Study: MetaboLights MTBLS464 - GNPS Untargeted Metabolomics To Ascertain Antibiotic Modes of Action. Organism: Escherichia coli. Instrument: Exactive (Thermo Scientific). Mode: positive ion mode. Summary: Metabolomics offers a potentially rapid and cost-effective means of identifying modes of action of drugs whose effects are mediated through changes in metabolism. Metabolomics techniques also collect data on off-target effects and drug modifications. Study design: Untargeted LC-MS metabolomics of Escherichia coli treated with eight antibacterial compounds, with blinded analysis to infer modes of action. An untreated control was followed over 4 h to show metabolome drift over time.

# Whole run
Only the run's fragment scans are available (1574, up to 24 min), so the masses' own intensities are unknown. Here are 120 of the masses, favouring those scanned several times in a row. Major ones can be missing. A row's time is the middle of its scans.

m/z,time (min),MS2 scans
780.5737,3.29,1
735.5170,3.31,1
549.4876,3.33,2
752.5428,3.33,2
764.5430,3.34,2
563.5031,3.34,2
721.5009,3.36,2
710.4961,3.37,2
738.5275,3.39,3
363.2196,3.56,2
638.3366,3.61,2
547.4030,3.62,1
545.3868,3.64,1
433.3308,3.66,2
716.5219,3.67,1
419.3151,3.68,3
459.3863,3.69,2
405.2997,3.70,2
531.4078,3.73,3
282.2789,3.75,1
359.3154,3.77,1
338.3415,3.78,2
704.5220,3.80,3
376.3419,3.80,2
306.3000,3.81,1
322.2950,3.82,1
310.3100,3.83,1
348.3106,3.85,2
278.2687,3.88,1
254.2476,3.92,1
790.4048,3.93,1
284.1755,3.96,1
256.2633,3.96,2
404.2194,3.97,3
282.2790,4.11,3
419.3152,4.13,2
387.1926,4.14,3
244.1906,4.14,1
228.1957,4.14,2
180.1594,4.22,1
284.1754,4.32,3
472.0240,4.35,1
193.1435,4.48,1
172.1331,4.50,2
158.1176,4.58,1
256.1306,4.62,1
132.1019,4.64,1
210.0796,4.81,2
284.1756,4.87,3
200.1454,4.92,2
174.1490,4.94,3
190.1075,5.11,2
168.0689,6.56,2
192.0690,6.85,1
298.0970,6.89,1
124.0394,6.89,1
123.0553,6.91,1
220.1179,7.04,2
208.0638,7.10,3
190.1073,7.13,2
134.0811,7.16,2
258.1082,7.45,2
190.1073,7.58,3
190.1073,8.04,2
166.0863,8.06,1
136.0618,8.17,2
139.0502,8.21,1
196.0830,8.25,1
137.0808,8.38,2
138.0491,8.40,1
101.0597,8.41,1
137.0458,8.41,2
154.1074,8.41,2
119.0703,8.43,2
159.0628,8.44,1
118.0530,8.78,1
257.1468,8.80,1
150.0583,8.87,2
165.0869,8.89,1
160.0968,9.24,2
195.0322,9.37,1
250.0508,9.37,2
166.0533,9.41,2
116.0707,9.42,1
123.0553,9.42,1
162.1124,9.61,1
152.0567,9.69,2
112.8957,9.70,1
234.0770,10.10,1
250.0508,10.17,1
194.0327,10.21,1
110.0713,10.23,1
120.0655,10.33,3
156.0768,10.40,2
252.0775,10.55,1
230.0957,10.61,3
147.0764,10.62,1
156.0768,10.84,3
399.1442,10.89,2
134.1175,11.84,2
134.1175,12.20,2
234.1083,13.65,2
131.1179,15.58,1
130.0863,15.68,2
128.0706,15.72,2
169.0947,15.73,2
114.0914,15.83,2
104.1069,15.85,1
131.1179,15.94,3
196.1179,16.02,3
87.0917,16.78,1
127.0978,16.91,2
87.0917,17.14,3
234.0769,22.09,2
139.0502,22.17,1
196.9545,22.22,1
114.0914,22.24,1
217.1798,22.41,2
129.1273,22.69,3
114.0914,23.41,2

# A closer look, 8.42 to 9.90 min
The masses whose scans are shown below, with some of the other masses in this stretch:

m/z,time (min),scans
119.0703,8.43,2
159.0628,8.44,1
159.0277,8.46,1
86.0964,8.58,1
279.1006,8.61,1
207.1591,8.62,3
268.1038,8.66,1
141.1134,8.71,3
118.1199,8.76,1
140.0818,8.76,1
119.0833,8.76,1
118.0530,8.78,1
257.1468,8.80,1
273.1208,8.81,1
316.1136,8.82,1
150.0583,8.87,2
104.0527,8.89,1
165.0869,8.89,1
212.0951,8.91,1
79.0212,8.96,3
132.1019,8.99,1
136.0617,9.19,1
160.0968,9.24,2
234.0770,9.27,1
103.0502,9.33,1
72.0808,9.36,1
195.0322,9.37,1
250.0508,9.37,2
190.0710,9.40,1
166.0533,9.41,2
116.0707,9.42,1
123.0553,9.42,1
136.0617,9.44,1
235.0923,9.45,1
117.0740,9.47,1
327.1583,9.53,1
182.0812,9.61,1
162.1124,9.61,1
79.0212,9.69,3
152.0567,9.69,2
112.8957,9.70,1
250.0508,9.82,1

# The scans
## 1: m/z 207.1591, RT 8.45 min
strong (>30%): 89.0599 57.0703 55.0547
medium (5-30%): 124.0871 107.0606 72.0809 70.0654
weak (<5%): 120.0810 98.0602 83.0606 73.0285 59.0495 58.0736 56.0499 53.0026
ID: By mass alone: 124.0871 C6H10N3+, 107.0606 C6H7N2+, 89.0599 C4H9O2+, 72.0809 C4H10N+, 70.0654 C4H8N+, 57.0703 C4H9+.

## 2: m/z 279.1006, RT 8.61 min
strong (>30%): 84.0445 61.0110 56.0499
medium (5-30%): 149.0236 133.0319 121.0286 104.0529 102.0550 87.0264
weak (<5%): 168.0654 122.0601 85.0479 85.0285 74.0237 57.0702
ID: [M+H]+ of C10H18N2O5S. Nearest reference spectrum gamma-Glutamylmethionine, CSCCC(NC(=O)CCC(N)C(=O)O)C(=O)O; the fit is partial, so an isomer is as likely. Class: Organic acids and derivatives > Carboxylic acids and derivatives.
Peak assignments: 56.0499 C3H6N+; 61.0110 C2H5S+; 84.0445 C4H6NO+; 87.0264 C4H7S+; 102.0550 C4H8NO2+; 104.0529 C4H10NS+; 122.0601 C7H8NO+; 133.0319 C5H9O2S+; 149.0236 C8H5O3+; 168.0654 C8H10NO3+

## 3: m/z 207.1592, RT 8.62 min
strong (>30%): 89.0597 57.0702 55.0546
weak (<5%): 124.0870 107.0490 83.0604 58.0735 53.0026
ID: Tentatively Triethylene glycol monobutyl ether, CCCCOCCOCCOCCO (C10H22O4, [M+H]+). (p = 0.57). Likely class: Organooxygen compounds.
Possible structures for C10H22O4 [M+H]+ (probability): Triethylene glycol monobutyl ether, CCCCOCCOCCOCCO, p=57%; something else, p=43%
Peak assignments: 55.0546 C4H7+; 57.0702 C4H9+; 89.0597 C4H9O2+

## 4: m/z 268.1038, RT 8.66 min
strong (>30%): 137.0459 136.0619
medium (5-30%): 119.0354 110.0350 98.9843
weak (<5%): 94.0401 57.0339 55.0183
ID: Formula C10H13N5O4, ion [M+H]+. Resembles Adenosine (Nc1ncnc2c1ncn2C1OC(CO)C(O)C1O) but not peak for peak; possibly an isomer. (Nucleosides, nucleotides, and analogues > Purine nucleosides).
Peak assignments: 55.0183 C3H3O+; 57.0339 C3H5O+; 94.0401 C4H4N3+; 119.0354 C5H3N4+; 136.0619 C5H6N5+; 137.0459 C5H5N4O+

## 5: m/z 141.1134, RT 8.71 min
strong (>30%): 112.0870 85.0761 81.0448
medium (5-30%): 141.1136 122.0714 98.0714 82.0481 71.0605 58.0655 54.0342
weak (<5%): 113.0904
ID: Ion formula C6H13N4+; adduct and structure open. (p = 1.00).
Possible structures for C6H12N4 [M+H]+ (probability): Methenamine, C1N2CN3CN1CN(C2)C3, p=16%; 1,3,5,7-tetrazatricyclo[5.1.1.13,5]decane, C1N2CN1CN1CN(C1)C2, p=8%; 1,3,5-triazatricyclo[3.3.1.03,7]nonan-7-amine, NC12CN3CN(CN1C3)C2, p=3%; something else, p=73%
Peak assignments: 54.0342 C3H4N+ (loss of C3H9N3); 58.0655 C3H8N+ (loss of C3H5N3); 71.0605 C3H7N2+ (loss of C3H6N2); 81.0448 C4H5N2+ (loss of C2H8N2); 85.0761 C4H9N2+ (loss of C2H4N2); 98.0714 C4H8N3+ (loss of C2H5N); 112.0870 C5H10N3+ (loss of CH3N); 141.1136 C6H13N4+ (precursor)

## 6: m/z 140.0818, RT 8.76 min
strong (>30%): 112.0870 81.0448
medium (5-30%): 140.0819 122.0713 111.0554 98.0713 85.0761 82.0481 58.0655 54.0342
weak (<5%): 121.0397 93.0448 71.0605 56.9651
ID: Ion formula C6H10N3O+; adduct and structure open. (p = 0.99).
Peak assignments: 54.0342 C3H4N+ (loss of C3H6N2O); 58.0655 C3H8N+ (loss of C3H2N2O); 71.0605 C3H7N2+ (loss of C3H3NO); 81.0448 C4H5N2+ (loss of C2H5NO); 85.0761 C4H9N2+ (loss of C2HNO); 93.0448 C5H5N2+ (loss of CH5NO); 98.0713 C4H8N3+ (loss of C2H2O); 111.0554 C5H7N2O+ (loss of CH3N); 112.0870 C5H10N3+ (loss of CO); 122.0713 C6H8N3+ (loss of H2O); 140.0819 C6H10N3O+ (precursor)

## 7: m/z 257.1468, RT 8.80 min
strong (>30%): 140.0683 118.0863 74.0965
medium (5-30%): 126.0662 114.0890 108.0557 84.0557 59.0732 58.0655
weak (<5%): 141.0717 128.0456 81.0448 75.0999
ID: By mass alone: 118.0863 C5H12NO2+, 108.0557 C5H6N3+, 84.0557 C3H6N3+, 74.0965 C4H12N+, 58.0655 C3H8N+.

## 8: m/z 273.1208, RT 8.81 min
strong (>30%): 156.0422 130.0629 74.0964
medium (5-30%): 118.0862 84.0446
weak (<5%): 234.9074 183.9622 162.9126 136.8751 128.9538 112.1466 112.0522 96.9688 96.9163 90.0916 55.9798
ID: By mass alone: 118.0862 C5H12NO2+, 84.0446 C4H6NO+, 74.0964 C4H12N+.

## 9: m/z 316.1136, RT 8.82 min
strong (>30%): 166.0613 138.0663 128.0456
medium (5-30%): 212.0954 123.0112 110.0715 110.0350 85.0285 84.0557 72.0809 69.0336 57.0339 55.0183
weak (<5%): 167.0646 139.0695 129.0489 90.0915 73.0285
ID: Likely formula C12H17N3O7 ([M+H]+, ion C12H18N3O7+). (p = 0.95).
Peak assignments: 55.0183 C3H3O+; 57.0339 C3H5O+; 69.0336 C4H5O+; 72.0809 C4H10N+; 73.0285 C3H5O2+; 84.0557 C3H6N3+; 85.0285 C4H5O2+; 90.0915 C4H12NO+; 110.0350 C4H4N3O+; 110.0715 C5H8N3+; 128.0456 C4H6N3O2+; 138.0663 C6H8N3O+; 166.0613 C7H8N3O2+

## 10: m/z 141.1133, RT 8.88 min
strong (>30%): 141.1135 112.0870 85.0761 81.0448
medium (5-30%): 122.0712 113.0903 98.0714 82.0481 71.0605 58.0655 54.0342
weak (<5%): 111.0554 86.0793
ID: [M+H]+ of C6H12N4, probably Methenamine, C1N2CN3CN1CN(C2)C3. (p = 0.86). Likely class: Diazinanes.
Possible structures for C6H12N4 [M+H]+ (probability): Methenamine, C1N2CN3CN1CN(C2)C3, p=86%; something else, p=14%
Peak assignments: 54.0342 C3H4N+ (loss of C3H9N3); 58.0655 C3H8N+ (loss of C3H5N3); 71.0605 C3H7N2+ (loss of C3H6N2); 81.0448 C4H5N2+ (loss of C2H8N2); 85.0761 C4H9N2+ (loss of C2H4N2); 98.0714 C4H8N3+ (loss of C2H5N); 112.0870 C5H10N3+ (loss of CH3N); 141.1135 C6H13N4+ (precursor)

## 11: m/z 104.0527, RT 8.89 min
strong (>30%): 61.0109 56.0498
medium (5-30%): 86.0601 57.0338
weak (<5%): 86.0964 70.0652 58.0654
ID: Likely formula C4H9NS ([M+H]+, ion C4H10NS+). (p = 0.96).
Possible structures for C4H9NS [M+H]+ (probability): N-(methylsulfanylmethyl)ethenamine, C=CNCSC, p=14%; 1-(methylsulfanylmethyl)aziridine, CSCN1CC1, p=14%; CSCCC=N (in silico), p=7%; something else, p=65%
Peak assignments: 56.0498 C3H6N+ (loss of CH4S); 61.0109 C2H5S+ (loss of C2H5N)

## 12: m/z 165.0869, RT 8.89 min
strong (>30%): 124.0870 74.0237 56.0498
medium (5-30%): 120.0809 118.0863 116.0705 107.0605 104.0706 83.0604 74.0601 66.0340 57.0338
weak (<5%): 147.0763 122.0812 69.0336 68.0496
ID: Ion formula probably C5H13N2O4+. (p = 0.54).
Peak assignments: 56.0498 C3H6N+; 57.0338 C3H5O+; 66.0340 C4H4N+; 74.0237 C2H4NO2+ (loss of C3H9NO2); 74.0601 C3H8NO+ (loss of C2H5NO3); 83.0604 C4H7N2+; 104.0706 C4H10NO2+ (loss of CH3NO2)

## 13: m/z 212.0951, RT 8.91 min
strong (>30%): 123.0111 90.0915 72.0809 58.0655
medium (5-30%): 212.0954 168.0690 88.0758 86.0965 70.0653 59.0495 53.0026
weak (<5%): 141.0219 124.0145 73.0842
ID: Ion formula C7H18NO4S+; adduct and structure open. (p = 1.00). Likely class: Organic sulfonic acids and derivatives.
Peak assignments: 53.0026 C3HO+; 58.0655 C3H8N+; 59.0495 C3H7O+; 70.0653 C4H8N+; 72.0809 C4H10N+; 86.0965 C5H12N+; 88.0758 C4H10NO+; 90.0915 C4H12NO+; 123.0111 C3H7O3S+ (loss of C4H11NO); 168.0690 C5H14NO3S+ (loss of C2H4O); 212.0954 C7H18NO4S+ (precursor)

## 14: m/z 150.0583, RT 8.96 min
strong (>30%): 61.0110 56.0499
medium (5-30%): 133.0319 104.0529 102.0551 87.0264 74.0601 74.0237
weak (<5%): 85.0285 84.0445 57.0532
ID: Level 2: Methionine | C5H11NO2S | [M+H]+ | C(=O)(O)C(N)CCSC. Compound class: Organic acids and derivatives / Carboxylic acids and derivatives.
Peak assignments: 56.0499 C3H6N+ (loss of C2H6O2S); 61.0110 C2H5S+ (loss of C3H7NO2); 74.0237 C2H4NO2+ (loss of C3H8S); 74.0601 C3H8NO+ (loss of C2H4OS); 84.0445 C4H6NO+; 85.0285 C4H5O2+; 87.0264 C4H7S+ (loss of CH5NO2); 102.0551 C4H8NO2+ (loss of CH4S); 104.0529 C4H10NS+ (loss of CH2O2); 133.0319 C5H9O2S+ (loss of NH3)

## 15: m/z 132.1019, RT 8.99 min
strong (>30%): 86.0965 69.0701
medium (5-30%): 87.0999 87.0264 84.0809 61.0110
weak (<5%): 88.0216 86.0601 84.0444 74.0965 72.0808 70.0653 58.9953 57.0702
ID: Likely formula C6H13NO2 ([M+H]+, ion C6H14NO2+). (p = 0.93).
Possible structures for C6H13NO2 [M+H]+ (probability): Isoleucine, CCC(C)C(N)C(=O)O, p=7%; Leucine, CC(C)CC(N)C(=O)O, p=3%; something else, p=90%
Peak assignments: 57.0702 C4H9+ (loss of C2H5NO2); 69.0701 C5H9+ (loss of CH5NO2); 72.0808 C4H10N+ (loss of C2H4O2); 84.0444 C4H6NO+; 84.0809 C5H10N+ (loss of CH4O2); 86.0965 C5H12N+ (loss of CH2O2)

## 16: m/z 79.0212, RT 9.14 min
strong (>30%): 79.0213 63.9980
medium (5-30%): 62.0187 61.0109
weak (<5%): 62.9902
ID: Dimethyl sulfoxide, C[S+](C)[O-]; C2H6OS, [M+H]+. No standard was run. (p = 0.91).
Possible structures for C2H6OS [M+H]+ (probability): Dimethyl sulfoxide, C[S+](C)[O-], p=91%; something else, p=9%
Peak assignments: 61.0109 C2H5S+ (loss of H2O); 79.0213 C2H7OS+ (precursor)

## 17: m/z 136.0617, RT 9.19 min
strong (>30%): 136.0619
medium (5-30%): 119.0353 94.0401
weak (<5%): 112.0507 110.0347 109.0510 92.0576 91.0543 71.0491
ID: Ion formula C5H6N5+; adduct and structure open. (p = 1.00). Likely class: Imidazopyrimidines.
Peak assignments: 94.0401 C4H4N3+ (loss of CH2N2); 109.0510 C4H5N4+ (loss of HCN); 119.0353 C5H3N4+ (loss of NH3); 136.0619 C5H6N5+ (precursor)

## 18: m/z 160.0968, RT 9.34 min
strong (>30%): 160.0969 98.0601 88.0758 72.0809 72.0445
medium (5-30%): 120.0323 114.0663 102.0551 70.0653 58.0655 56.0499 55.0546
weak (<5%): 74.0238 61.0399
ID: Likely formula C7H13NO3 ([M+H]+, ion C7H14NO3+). (p = 0.73).
Peak assignments: 55.0546 C4H7+; 56.0499 C3H6N+; 58.0655 C3H8N+; 70.0653 C4H8N+ (loss of C3H6O3); 72.0445 C3H6NO+ (loss of C4H8O2); 72.0809 C4H10N+ (loss of C3H4O3); 74.0238 C2H4NO2+ (loss of C5H10O); 88.0758 C4H10NO+ (loss of C3H4O2); 98.0601 C5H8NO+ (loss of C2H6O2); 102.0551 C4H8NO2+ (loss of C3H6O); 160.0969 C7H14NO3+ (precursor)

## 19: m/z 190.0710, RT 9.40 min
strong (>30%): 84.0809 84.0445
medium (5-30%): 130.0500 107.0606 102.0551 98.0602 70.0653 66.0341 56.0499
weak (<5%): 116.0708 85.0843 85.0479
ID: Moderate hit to N-acetyl-dl-glutamic acid, CC(=O)NC(CCC(=O)O)C(=O)O; C7H11NO5 as [M+H]+. The formula is firmer than the structure. Belongs to Carboxylic acids and derivatives.
Peak assignments: 56.0499 C3H6N+; 84.0445 C4H6NO+; 102.0551 C4H8NO2+ (loss of C3H4O3); 130.0500 C5H8NO3+ (loss of C2H4O2)

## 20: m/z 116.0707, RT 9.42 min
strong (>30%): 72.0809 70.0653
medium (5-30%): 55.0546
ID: Ion formula C5H10NO2+; adduct and structure open. (p = 1.00).
Peak assignments: 55.0546 C4H7+ (loss of CH3NO2); 70.0653 C4H8N+ (loss of CH2O2); 72.0809 C4H10N+ (loss of CO2)

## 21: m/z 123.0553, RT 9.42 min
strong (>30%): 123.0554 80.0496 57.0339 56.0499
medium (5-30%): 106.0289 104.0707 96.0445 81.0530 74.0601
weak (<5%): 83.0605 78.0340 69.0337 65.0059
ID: Likely formula C6H6N2O ([M+H]+, ion C6H7N2O+). (p = 0.94). Likely class: Pyridines and derivatives.
Possible structures for C6H6N2O [M+H]+ (probability): Nicotinamide, NC(=O)c1cccnc1, p=34%; 5H-imidazo[2,1-b][1,3]oxazine, C1=COc2nccn2C1, p=6%; Isonicotinamide, NC(=O)c1ccncc1, p=5%; something else, p=55%
Peak assignments: 56.0499 C3H6N+ (loss of C3HNO); 57.0339 C3H5O+ (loss of C3H2N2); 69.0337 C4H5O+ (loss of C2H2N2); 80.0496 C5H6N+ (loss of HNCO); 96.0445 C5H6NO+ (loss of HCN); 106.0289 C6H4NO+ (loss of NH3); 123.0554 C6H7N2O+ (precursor)

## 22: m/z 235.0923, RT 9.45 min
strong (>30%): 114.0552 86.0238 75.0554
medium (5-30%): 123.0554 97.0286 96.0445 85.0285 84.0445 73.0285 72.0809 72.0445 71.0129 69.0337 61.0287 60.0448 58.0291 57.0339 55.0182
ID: Likely formula C8H14N2O6 ([M+H]+, ion C8H15N2O6+). (p = 0.98).
Possible structures for C8H14N2O6 [M+H]+ (probability): O=CNCC(=O)NC1OC(CO)C(O)C1O, p=28%; NC(=O)CN(C=O)C1OC(CO)C(O)C1O, p=14%; something else, p=58%
Peak assignments: 55.0182 C3H3O+; 57.0339 C3H5O+; 58.0291 C2H4NO+; 60.0448 C2H6NO+; 61.0287 C2H5O2+; 69.0337 C4H5O+; 71.0129 C3H3O2+; 72.0445 C3H6NO+; 72.0809 C4H10N+; 73.0285 C3H5O2+; 75.0554 C2H7N2O+; 84.0445 C4H6NO+; 85.0285 C4H5O2+; 86.0238 C3H4NO2+; 96.0445 C5H6NO+; 97.0286 C5H5O2+; 114.0552 C5H8NO2+; 123.0554 C6H7N2O+

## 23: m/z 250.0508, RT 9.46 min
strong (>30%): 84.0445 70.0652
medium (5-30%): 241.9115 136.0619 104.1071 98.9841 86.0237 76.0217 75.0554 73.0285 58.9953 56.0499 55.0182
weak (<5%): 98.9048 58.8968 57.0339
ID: Ion formula C7H17KNO4S+; adduct and structure open. This ion alone may not settle the call. (p = 0.95).
Peak assignments: 55.0182 C3H3O+; 56.0499 C3H6N+; 57.0339 C3H5O+; 58.9953 C2H3S+; 70.0652 C4H8N+; 73.0285 C3H5O2+; 76.0217 C2H6NS+; 84.0445 C4H6NO+; 86.0237 C3H4NO2+; 98.9841 C2H4KO2+; 104.1071 C5H14NO+

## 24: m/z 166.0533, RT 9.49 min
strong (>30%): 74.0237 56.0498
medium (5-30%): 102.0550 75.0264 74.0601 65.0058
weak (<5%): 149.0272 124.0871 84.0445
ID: [M+H]+ of Methionine sulfoxide (C5H11NO3S); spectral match. C[S+]([O-])CCC(N)C(=O)O. Class: Organic acids and derivatives / Carboxylic acids and derivatives.
Peak assignments: 56.0498 C3H6N+; 65.0058 CH5OS+; 74.0237 C2H4NO2+ (loss of C3H8OS); 74.0601 C3H8NO+ (loss of C2H4O2S); 84.0445 C4H6NO+; 102.0550 C4H8NO2+ (loss of CH4OS); 149.0272 C5H9O3S+ (loss of NH3)

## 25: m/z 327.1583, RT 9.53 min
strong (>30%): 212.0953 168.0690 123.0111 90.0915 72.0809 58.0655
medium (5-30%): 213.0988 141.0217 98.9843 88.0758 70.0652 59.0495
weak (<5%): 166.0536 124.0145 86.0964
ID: By mass alone: 90.0915 C4H12NO+, 88.0758 C4H10NO+, 72.0809 C4H10N+, 70.0652 C4H8N+, 59.0495 C3H7O+, 58.0655 C3H8N+. Ranked ion formulas (unconfirmed): C12H27N2O6S+ 0.13.

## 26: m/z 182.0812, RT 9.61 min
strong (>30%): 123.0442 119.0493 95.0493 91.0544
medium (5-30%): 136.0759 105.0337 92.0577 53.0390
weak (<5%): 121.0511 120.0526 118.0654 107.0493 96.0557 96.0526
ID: C9H11NO3, seen as [M+H]+. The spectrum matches Tyrosine, NC(Cc1ccc(O)cc1)C(=O)O (MSI level 2). (Organic acids and derivatives > Carboxylic acids and derivatives).
Peak assignments: 91.0544 C7H7+ benzyl/tropylium; 95.0493 C6H7O+ (loss of C3H5NO2); 119.0493 C8H7O+ (loss of CH5NO2); 123.0442 C7H7O2+ (loss of C2H5NO); 136.0759 C8H10NO+ tyrosine immonium

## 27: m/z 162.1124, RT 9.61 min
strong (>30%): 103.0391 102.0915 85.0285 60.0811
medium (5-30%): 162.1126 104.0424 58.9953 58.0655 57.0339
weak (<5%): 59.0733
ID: Ion formula C7H16NO3+; adduct and structure open. (p = 1.00). Likely class: Organonitrogen compounds.
Peak assignments: 57.0339 C3H5O+; 58.0655 C3H8N+; 60.0811 C3H10N+; 85.0285 C4H5O2+; 102.0915 C5H12NO+ (loss of C2H4O2); 103.0391 C4H7O3+ (loss of C3H9N); 162.1126 C7H16NO3+ (precursor)

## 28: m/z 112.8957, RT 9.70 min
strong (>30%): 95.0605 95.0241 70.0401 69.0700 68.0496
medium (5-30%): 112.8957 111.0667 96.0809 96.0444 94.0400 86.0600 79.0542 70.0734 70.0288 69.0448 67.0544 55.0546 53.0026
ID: No confident match or formula.

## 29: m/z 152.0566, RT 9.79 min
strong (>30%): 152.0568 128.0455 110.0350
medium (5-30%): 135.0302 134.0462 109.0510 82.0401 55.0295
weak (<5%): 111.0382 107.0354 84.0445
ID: Level 2: guanine | C5H5N5O | [M+H]+ | Nc1nc(=O)c2[nH]cnc2[nH]1. Class: Imidazopyrimidines.
Peak assignments: 109.0510 C4H5N4+ (loss of HNCO); 110.0350 C4H4N3O+ (loss of CH2N2); 134.0462 C5H4N5+ (loss of H2O); 135.0302 C5H3N4O+ (loss of NH3); 152.0568 C5H6N5O+ (precursor)

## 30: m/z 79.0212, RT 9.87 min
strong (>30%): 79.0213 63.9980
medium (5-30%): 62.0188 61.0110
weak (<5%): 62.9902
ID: [M+H]+ of C2H6OS; probably Dimethyl sulfoxide, C[S+](C)[O-] or a near isomer. (p = 0.87).
Possible structures for C2H6OS [M+H]+ (probability): Dimethyl sulfoxide, C[S+](C)[O-], p=45%; something else, p=55%
Peak assignments: 61.0110 C2H5S+ (loss of H2O); 79.0213 C2H7OS+ (precursor)

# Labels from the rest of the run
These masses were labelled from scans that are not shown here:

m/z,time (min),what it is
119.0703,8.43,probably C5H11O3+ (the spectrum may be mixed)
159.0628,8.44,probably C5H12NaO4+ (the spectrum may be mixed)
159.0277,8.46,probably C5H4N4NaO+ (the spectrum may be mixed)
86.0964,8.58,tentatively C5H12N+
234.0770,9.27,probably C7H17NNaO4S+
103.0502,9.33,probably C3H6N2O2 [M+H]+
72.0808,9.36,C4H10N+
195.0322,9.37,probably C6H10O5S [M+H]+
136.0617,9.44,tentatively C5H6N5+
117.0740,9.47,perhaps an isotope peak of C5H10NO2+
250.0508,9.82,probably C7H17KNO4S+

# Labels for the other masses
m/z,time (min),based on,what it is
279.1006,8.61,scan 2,"tentatively gamma-Glutamylmethionine or an isomer, C10H18N2O5S [M+H]+"
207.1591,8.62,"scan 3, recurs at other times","tentatively Triethylene glycol monobutyl ether, C10H22O4 [M+H]+, usually a lab contaminant (perhaps background, or a peak's tail)"
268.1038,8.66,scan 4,"tentatively Adenosine or an isomer, C10H13N5O4 [M+H]+"
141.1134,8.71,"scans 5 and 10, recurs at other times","likely Methenamine, C6H12N4 [M+H]+, usually a lab contaminant (perhaps background, or a peak's tail)"
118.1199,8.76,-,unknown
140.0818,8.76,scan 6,C6H10N3O+
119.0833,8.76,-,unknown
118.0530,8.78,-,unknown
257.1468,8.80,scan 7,unknown
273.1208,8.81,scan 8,unknown
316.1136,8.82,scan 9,probably C12H17N3O7 [M+H]+
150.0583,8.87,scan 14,"putatively Methionine, C5H11NO2S [M+H]+"
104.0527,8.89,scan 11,probably C4H9NS [M+H]+
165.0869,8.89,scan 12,tentatively C5H13N2O4+
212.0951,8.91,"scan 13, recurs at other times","C7H18NO4S+ (perhaps background, or a peak's tail)"
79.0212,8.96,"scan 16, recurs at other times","Dimethyl sulfoxide, C2H6OS [M+H]+, usually a lab contaminant (perhaps background, or a peak's tail)"
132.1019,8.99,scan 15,probably C6H13NO2 [M+H]+
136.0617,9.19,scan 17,C5H6N5+
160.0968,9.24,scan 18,probably C7H13NO3 [M+H]+
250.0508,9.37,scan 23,probably C7H17KNO4S+
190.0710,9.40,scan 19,"tentatively N-acetyl-dl-glutamic acid or an isomer, C7H11NO5 [M+H]+"
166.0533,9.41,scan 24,"putatively Methionine sulfoxide, C5H11NO3S [M+H]+"
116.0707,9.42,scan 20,C5H10NO2+
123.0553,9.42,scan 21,probably C6H6N2O [M+H]+
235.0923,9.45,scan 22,probably C8H14N2O6 [M+H]+
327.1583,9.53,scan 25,unknown
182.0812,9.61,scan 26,"putatively Tyrosine, C9H11NO3 [M+H]+"
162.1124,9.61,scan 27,C7H16NO3+
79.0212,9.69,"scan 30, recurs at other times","likely Dimethyl sulfoxide or an isomer, C2H6OS [M+H]+, usually a lab contaminant (perhaps background, or a peak's tail)"
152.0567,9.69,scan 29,"putatively guanine, C5H5N5O [M+H]+"
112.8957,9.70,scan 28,unknown